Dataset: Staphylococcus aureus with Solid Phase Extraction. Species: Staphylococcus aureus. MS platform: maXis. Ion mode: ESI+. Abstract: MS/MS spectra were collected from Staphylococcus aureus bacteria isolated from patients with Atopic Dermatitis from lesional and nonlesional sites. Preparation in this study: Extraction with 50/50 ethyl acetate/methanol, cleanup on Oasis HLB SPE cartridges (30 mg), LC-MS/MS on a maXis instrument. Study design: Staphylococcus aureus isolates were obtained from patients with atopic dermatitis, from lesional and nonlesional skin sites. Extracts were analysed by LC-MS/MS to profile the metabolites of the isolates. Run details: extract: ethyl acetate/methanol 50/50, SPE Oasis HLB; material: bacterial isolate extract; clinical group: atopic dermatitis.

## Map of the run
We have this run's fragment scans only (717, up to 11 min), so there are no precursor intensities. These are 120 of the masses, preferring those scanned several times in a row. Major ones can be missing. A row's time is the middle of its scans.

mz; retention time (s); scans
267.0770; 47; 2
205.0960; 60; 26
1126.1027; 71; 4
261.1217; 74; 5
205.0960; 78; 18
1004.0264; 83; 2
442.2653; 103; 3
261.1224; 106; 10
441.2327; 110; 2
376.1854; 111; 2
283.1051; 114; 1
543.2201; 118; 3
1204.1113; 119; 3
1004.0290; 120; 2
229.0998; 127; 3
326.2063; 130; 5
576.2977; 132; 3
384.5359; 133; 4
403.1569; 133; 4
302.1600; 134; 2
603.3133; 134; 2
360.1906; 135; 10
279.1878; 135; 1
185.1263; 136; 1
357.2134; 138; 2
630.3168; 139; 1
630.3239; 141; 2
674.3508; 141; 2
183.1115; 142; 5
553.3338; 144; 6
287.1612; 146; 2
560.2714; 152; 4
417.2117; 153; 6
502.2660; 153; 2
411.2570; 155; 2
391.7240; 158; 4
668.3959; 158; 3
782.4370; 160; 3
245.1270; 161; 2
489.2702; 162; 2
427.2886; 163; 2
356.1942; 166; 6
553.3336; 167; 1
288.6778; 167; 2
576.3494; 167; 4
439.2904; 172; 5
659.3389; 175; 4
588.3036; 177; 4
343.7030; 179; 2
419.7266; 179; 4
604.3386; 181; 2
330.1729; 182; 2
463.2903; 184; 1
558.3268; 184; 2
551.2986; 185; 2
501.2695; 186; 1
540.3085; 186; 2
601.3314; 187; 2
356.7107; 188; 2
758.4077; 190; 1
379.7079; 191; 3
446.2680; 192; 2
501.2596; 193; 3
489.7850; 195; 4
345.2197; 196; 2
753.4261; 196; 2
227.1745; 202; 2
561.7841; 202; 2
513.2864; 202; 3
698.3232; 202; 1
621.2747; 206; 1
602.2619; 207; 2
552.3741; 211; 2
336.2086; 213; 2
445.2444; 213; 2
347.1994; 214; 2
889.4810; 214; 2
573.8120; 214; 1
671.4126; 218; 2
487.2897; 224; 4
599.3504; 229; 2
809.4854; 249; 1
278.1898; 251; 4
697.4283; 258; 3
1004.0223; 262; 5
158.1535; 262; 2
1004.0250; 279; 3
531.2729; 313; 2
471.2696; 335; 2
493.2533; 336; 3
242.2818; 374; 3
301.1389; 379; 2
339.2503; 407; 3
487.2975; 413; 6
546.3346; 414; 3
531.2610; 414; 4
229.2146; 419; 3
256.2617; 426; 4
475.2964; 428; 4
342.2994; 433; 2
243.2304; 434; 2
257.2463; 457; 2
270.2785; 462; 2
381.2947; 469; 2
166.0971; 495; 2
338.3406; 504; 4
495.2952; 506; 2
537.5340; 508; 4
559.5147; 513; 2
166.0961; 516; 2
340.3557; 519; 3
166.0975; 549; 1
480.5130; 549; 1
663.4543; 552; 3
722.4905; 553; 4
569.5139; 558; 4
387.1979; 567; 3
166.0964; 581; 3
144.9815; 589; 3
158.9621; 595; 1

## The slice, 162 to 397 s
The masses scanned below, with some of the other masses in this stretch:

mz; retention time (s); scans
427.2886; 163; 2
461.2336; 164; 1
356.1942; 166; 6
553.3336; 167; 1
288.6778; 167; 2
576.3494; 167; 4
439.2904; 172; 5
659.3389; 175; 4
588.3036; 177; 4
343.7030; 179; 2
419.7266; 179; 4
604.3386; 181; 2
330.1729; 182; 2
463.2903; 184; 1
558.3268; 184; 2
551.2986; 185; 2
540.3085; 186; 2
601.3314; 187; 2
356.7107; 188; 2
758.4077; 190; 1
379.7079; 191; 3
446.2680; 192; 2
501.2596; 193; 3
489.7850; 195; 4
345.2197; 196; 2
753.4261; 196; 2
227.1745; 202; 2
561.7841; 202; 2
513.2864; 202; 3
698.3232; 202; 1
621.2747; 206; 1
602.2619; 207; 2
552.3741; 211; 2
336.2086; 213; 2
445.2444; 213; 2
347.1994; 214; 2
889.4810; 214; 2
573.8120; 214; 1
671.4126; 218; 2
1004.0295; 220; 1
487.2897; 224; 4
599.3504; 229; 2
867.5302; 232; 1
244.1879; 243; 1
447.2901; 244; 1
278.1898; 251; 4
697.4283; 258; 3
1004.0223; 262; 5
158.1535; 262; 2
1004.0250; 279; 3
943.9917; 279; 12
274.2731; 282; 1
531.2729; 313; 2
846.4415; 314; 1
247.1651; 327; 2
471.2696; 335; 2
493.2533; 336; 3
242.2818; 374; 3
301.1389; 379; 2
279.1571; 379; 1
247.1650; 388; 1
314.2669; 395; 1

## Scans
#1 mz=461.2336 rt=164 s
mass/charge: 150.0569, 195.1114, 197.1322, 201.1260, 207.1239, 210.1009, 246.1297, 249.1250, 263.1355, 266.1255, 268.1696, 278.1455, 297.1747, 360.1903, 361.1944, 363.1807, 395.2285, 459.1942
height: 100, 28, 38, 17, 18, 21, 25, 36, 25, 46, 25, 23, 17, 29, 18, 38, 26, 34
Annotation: Formula: undetermined. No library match.

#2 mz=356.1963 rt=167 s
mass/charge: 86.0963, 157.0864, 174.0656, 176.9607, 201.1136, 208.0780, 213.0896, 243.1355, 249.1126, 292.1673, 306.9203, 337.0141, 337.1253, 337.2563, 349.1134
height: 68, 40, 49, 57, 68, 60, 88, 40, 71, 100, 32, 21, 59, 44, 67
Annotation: Small ions: 86.0963 C5H12N+. Possible markers: 86.0963 (leucine or isoleucine immonium). Formula candidates: C20H26N3O3+, score 0.30. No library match.

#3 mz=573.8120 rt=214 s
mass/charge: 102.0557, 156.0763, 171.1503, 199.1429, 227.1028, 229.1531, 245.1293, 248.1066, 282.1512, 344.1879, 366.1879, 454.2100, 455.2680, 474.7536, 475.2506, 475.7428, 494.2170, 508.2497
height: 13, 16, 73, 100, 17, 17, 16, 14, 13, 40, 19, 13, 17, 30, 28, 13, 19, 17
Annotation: Small ions: 171.1503 C9H19N2O+, 102.0557 C4H8NO2+. Formula: undetermined. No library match.

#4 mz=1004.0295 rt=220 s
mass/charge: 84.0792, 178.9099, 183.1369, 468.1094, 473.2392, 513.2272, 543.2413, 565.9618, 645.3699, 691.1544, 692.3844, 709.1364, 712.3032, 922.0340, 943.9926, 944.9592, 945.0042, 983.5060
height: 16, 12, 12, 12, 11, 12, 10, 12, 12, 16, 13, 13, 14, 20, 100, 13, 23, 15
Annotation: Precursor loses C3H9N to 944.9592. Small ions: 84.0792 C5H10N+. Possible markers: 84.0792 (lysine or pipecolate immonium). Formula: undetermined. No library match.

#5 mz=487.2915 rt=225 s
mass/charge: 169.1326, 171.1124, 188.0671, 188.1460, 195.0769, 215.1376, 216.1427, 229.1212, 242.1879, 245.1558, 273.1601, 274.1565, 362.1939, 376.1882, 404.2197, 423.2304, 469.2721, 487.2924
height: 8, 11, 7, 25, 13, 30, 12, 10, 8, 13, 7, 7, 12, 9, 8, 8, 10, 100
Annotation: Likely formula C26H38N4O5 ([M+H]+, ion C26H39N4O5+). This scan alone may not settle the call.
Annotated peaks: 487.2924 = precursor | 423.2304 = C25H31N2O4+ | 362.1939 = C20H28NO5+ loss of C6H11N3 | 274.1565 = C15H20N3O2+ | 273.1601 = C16H21N2O2+ | 229.1212 = C15H17O2+ | 215.1376 = C10H19N2O3+ | 195.0769 = C9H11N2O3+ | 188.0671 = C6H10N3O4+ | 171.1124 = C8H15N2O2+ | 169.1326 = C9H17N2O+

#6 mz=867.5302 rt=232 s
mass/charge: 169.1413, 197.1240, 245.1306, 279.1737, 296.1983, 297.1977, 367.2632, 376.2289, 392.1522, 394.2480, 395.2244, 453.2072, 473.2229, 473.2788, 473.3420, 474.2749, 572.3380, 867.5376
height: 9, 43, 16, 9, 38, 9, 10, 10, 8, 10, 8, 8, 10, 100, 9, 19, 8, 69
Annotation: Likely formula C45H70N8O9 ([M+H]+, ion C45H71N8O9+). This scan alone may not settle the call.

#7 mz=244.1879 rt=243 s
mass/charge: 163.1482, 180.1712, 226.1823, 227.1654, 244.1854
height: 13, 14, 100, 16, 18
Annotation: Composition C13H26NO3+; not identified further. This scan alone may not settle the call.

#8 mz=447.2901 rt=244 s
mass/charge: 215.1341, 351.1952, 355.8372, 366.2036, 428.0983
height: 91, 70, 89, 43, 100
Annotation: Tentative composition C21H44NaO8+. This ion alone may not settle the call.

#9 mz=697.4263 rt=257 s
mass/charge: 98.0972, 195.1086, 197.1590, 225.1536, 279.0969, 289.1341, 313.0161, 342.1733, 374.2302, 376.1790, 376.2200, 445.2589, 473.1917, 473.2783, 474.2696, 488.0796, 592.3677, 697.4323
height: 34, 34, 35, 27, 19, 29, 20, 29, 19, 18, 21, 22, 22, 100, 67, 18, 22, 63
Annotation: Likely formula C37H56N6O7 ([M+H]+, ion C37H57N6O7+). Likely class: Polypeptides. This scan alone may not settle the call.
Annotated peaks: 697.4323 = precursor | 289.1341 = C19H17N2O+ | 225.1536 = C7H21N4O4+ | 195.1086 = C5H15N4O4+ | 98.0972 = C6H12N+

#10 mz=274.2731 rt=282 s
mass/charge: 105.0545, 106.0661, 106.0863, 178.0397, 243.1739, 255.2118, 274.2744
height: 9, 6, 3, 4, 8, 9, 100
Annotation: Composition C16H36NO2+; not identified further. This scan alone may not settle the call.

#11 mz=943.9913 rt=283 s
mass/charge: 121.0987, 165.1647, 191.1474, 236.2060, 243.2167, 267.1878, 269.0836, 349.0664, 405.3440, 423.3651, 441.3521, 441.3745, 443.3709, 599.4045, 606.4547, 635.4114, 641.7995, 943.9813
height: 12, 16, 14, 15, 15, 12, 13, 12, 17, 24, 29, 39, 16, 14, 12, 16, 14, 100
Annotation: Small ions: 165.1647 C12H21+. Formula: undetermined. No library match.

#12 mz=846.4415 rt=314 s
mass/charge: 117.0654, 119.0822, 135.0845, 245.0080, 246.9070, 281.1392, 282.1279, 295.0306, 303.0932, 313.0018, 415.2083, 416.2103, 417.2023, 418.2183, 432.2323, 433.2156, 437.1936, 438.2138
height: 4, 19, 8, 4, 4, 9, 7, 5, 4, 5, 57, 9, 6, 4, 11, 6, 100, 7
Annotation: Tentative composition C48H64NO12+. This ion alone may not settle the call.
Annotated peaks: 438.2138 = C22H32NO8+ | 437.1936 = C26H29O6+ | 417.2023 = C27H29O4+ | 303.0932 = C9H19O11+ | 295.0306 = C9H11O11+ | 282.1279 = C21H16N+ | 281.1392 = C15H21O5+

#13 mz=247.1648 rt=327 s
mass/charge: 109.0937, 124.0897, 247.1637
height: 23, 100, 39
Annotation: Tentative composition C12H19N6+. This scan alone may not settle the call. Some main peaks are unassigned, so the spectrum may be mixed.

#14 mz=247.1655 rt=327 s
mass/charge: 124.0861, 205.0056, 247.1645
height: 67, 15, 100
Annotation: Tentative composition C12H19N6+. This scan alone may not settle the call.
Annotated peaks: 247.1645 = precursor | 124.0861 = C6H10N3+ loss of C6H9N3

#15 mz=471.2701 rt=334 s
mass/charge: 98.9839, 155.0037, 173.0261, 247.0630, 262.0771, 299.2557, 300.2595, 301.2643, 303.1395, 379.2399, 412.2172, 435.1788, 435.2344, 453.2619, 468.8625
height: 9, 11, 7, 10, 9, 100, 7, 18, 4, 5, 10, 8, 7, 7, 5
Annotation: Probably LPG 15:0, C21H43O9P, as [M+H]+.
Annotated peaks: 453.2619 = C21H42O8P+ loss of H2O | 299.2557 = C18H35O3+ loss of C3H9O6P | 98.9839 = H4O4P+

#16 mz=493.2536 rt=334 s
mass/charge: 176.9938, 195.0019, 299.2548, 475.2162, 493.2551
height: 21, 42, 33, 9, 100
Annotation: Comes out with scan 15, and together they fit one molecule, C21H43O9P, as [M+H]+ there and [M+Na]+ here. Probably LPG 15:0, C21H43O9P, as [M+Na]+.
Annotated peaks: 493.2551 = precursor | 299.2548 = C18H35O3+ loss of C3H8NaO6P | 195.0019 = C3H9NaO6P+

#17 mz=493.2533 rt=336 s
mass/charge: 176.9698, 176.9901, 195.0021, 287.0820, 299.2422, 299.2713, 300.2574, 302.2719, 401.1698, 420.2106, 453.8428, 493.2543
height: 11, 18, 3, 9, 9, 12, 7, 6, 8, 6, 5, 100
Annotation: Elutes with scan 15, and the two masses fit one molecule, C21H43O9P, as [M+H]+ there and [M+Na]+ here. A weak lead: LPG 15:0, C21H43O9P, [M+Na]+. This scan alone may not settle the call.
Annotated peaks: 493.2543 = precursor | 195.0021 = C3H9NaO6P+

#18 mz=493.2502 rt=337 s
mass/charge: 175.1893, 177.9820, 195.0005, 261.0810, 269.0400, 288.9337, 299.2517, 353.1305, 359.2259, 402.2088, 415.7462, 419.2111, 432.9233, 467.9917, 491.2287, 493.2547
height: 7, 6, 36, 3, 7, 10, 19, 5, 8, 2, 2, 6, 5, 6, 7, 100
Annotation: Elutes with scan 15, and the two masses fit one molecule, C21H43O9P, as [M+H]+ there and [M+Na]+ here. A weak lead: LPG 15:0, C21H43O9P, [M+Na]+. This scan alone may not settle the call.
Annotated peaks: 493.2547 = precursor | 419.2111 = C18H37NaO7P+ loss of C3H6O2 | 353.1305 = C12H27NaO8P+ loss of C9H16O

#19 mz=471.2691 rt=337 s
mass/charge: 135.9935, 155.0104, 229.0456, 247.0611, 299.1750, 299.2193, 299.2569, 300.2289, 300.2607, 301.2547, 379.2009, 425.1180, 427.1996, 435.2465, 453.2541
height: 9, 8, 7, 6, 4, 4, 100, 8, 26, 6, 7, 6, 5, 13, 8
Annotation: Tentative composition C21H44O9P+.
Annotated peaks: 435.2465 = C21H40O7P+ loss of 2 H2O | 299.2569 = C18H35O3+ loss of C3H9O6P | 229.0456 = C6H14O7P+

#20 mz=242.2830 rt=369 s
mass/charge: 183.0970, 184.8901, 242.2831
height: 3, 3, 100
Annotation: Composition C16H36N+; not identified further. This scan alone may not settle the call.

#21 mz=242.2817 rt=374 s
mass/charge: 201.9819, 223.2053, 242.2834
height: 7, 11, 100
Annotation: Tentative composition C16H36N+. This scan alone may not settle the call.

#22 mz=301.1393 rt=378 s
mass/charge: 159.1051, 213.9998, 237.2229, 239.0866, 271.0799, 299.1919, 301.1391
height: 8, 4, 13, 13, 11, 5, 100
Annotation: Tentative composition C16H22NaO4+. This scan alone may not settle the call.

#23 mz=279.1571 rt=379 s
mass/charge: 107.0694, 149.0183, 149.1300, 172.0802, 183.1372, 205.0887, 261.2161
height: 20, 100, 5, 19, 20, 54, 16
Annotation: [M+H]+ of C16H22O4; a weak lead is Dibutyl phthalate, CCCCOC(=O)c1ccccc1C(=O)OCCCC or something close to it. Some main peaks are unassigned, so the spectrum may be mixed.

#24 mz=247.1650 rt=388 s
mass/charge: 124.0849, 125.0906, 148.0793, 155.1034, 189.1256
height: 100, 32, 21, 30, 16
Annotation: Tentative composition C12H19N6+. This scan alone may not settle the call.
Annotated peaks: 124.0849 = C6H10N3+ loss of C6H9N3

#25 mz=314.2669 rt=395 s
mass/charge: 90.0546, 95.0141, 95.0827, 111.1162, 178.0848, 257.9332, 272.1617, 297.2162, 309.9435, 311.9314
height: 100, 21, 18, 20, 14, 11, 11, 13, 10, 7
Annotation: Likely formula C18H35NO3 ([M+H]+, ion C18H36NO3+). Likely class: Carboxylic acids and derivatives.
Annotated peaks: 111.1162 = C8H15+ | 95.0141 = C5H3O2+ | 90.0546 = C3H8NO2+
Structure candidates for C18H35NO3 [M+H]+, most likely first: 28% 2-(pentadecanoylamino)propanoic acid, CCCCCCCCCCCCCCC(=O)NC(C)C(=O)O | 72% none of these

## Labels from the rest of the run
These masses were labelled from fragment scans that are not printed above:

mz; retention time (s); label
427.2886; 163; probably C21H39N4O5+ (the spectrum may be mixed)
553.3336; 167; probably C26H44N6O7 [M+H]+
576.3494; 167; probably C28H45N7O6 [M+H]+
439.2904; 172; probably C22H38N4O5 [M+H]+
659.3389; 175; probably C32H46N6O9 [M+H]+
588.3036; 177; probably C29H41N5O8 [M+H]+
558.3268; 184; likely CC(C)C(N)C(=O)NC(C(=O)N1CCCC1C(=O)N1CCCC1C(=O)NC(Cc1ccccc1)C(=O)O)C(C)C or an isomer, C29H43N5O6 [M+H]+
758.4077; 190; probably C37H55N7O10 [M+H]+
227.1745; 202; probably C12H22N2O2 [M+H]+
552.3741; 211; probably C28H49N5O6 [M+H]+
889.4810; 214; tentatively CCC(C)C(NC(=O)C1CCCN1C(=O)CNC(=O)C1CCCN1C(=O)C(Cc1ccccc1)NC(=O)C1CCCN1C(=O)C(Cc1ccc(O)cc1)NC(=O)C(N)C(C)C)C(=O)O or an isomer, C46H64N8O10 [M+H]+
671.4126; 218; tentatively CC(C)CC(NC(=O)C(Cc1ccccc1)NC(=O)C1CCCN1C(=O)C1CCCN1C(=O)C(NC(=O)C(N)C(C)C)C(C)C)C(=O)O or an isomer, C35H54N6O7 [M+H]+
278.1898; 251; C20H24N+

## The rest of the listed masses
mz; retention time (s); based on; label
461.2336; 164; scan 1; unknown
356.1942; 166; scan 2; unknown
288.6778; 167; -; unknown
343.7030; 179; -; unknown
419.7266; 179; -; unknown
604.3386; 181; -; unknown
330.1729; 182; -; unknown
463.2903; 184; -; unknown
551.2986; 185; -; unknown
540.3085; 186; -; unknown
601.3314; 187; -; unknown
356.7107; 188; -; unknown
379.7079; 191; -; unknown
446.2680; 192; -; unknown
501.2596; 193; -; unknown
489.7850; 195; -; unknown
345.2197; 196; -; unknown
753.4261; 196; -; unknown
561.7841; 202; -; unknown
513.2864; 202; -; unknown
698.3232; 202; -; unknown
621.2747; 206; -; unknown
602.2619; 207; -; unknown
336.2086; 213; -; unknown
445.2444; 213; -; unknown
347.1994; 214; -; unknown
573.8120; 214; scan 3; unknown
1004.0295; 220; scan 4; unknown
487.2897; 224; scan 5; probably C26H38N4O5 [M+H]+
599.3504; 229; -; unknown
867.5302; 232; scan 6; probably C45H70N8O9 [M+H]+
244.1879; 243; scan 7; probably C13H26NO3+
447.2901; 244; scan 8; tentatively C21H44NaO8+
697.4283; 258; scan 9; probably C37H56N6O7 [M+H]+
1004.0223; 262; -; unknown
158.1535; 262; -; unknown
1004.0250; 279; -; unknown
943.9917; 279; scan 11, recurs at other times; unknown (perhaps background, or a peak's tail)
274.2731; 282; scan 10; probably C16H36NO2+
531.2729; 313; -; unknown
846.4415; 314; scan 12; tentatively C48H64NO12+
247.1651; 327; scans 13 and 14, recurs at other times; tentatively C12H19N6+ (the spectrum may be mixed) (perhaps background, or a peak's tail)
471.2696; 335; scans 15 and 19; likely LPG 15:0, C21H43O9P [M+H]+
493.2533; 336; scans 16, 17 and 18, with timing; probably [M+Na]+ of the molecule that gives 471.2696 (likely LPG 15:0)
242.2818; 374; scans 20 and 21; probably C16H36N+
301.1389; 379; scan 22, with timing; probably [M+Na]+ of the molecule that gives 279.1571 (tentatively Dibutyl phthalate or an isomer), usually a lab contaminant
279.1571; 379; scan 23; tentatively Dibutyl phthalate or an isomer, C16H22O4 [M+H]+ (the spectrum may be mixed), usually a lab contaminant
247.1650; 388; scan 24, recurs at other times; tentatively C12H19N6+ (perhaps background, or a peak's tail)
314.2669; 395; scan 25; probably C18H35NO3 [M+H]+

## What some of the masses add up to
- At 335 s, 2 masses probably come from one molecule, likely LPG 15:0 (C21H43O9P): 471.2696 [M+H]+ and 493.2533 [M+Na]+.
- At 379 s, 2 masses probably come from one molecule, tentatively Dibutyl phthalate or an isomer (C16H22O4), usually a lab contaminant: 279.1571 [M+H]+ and 301.1389 [M+Na]+.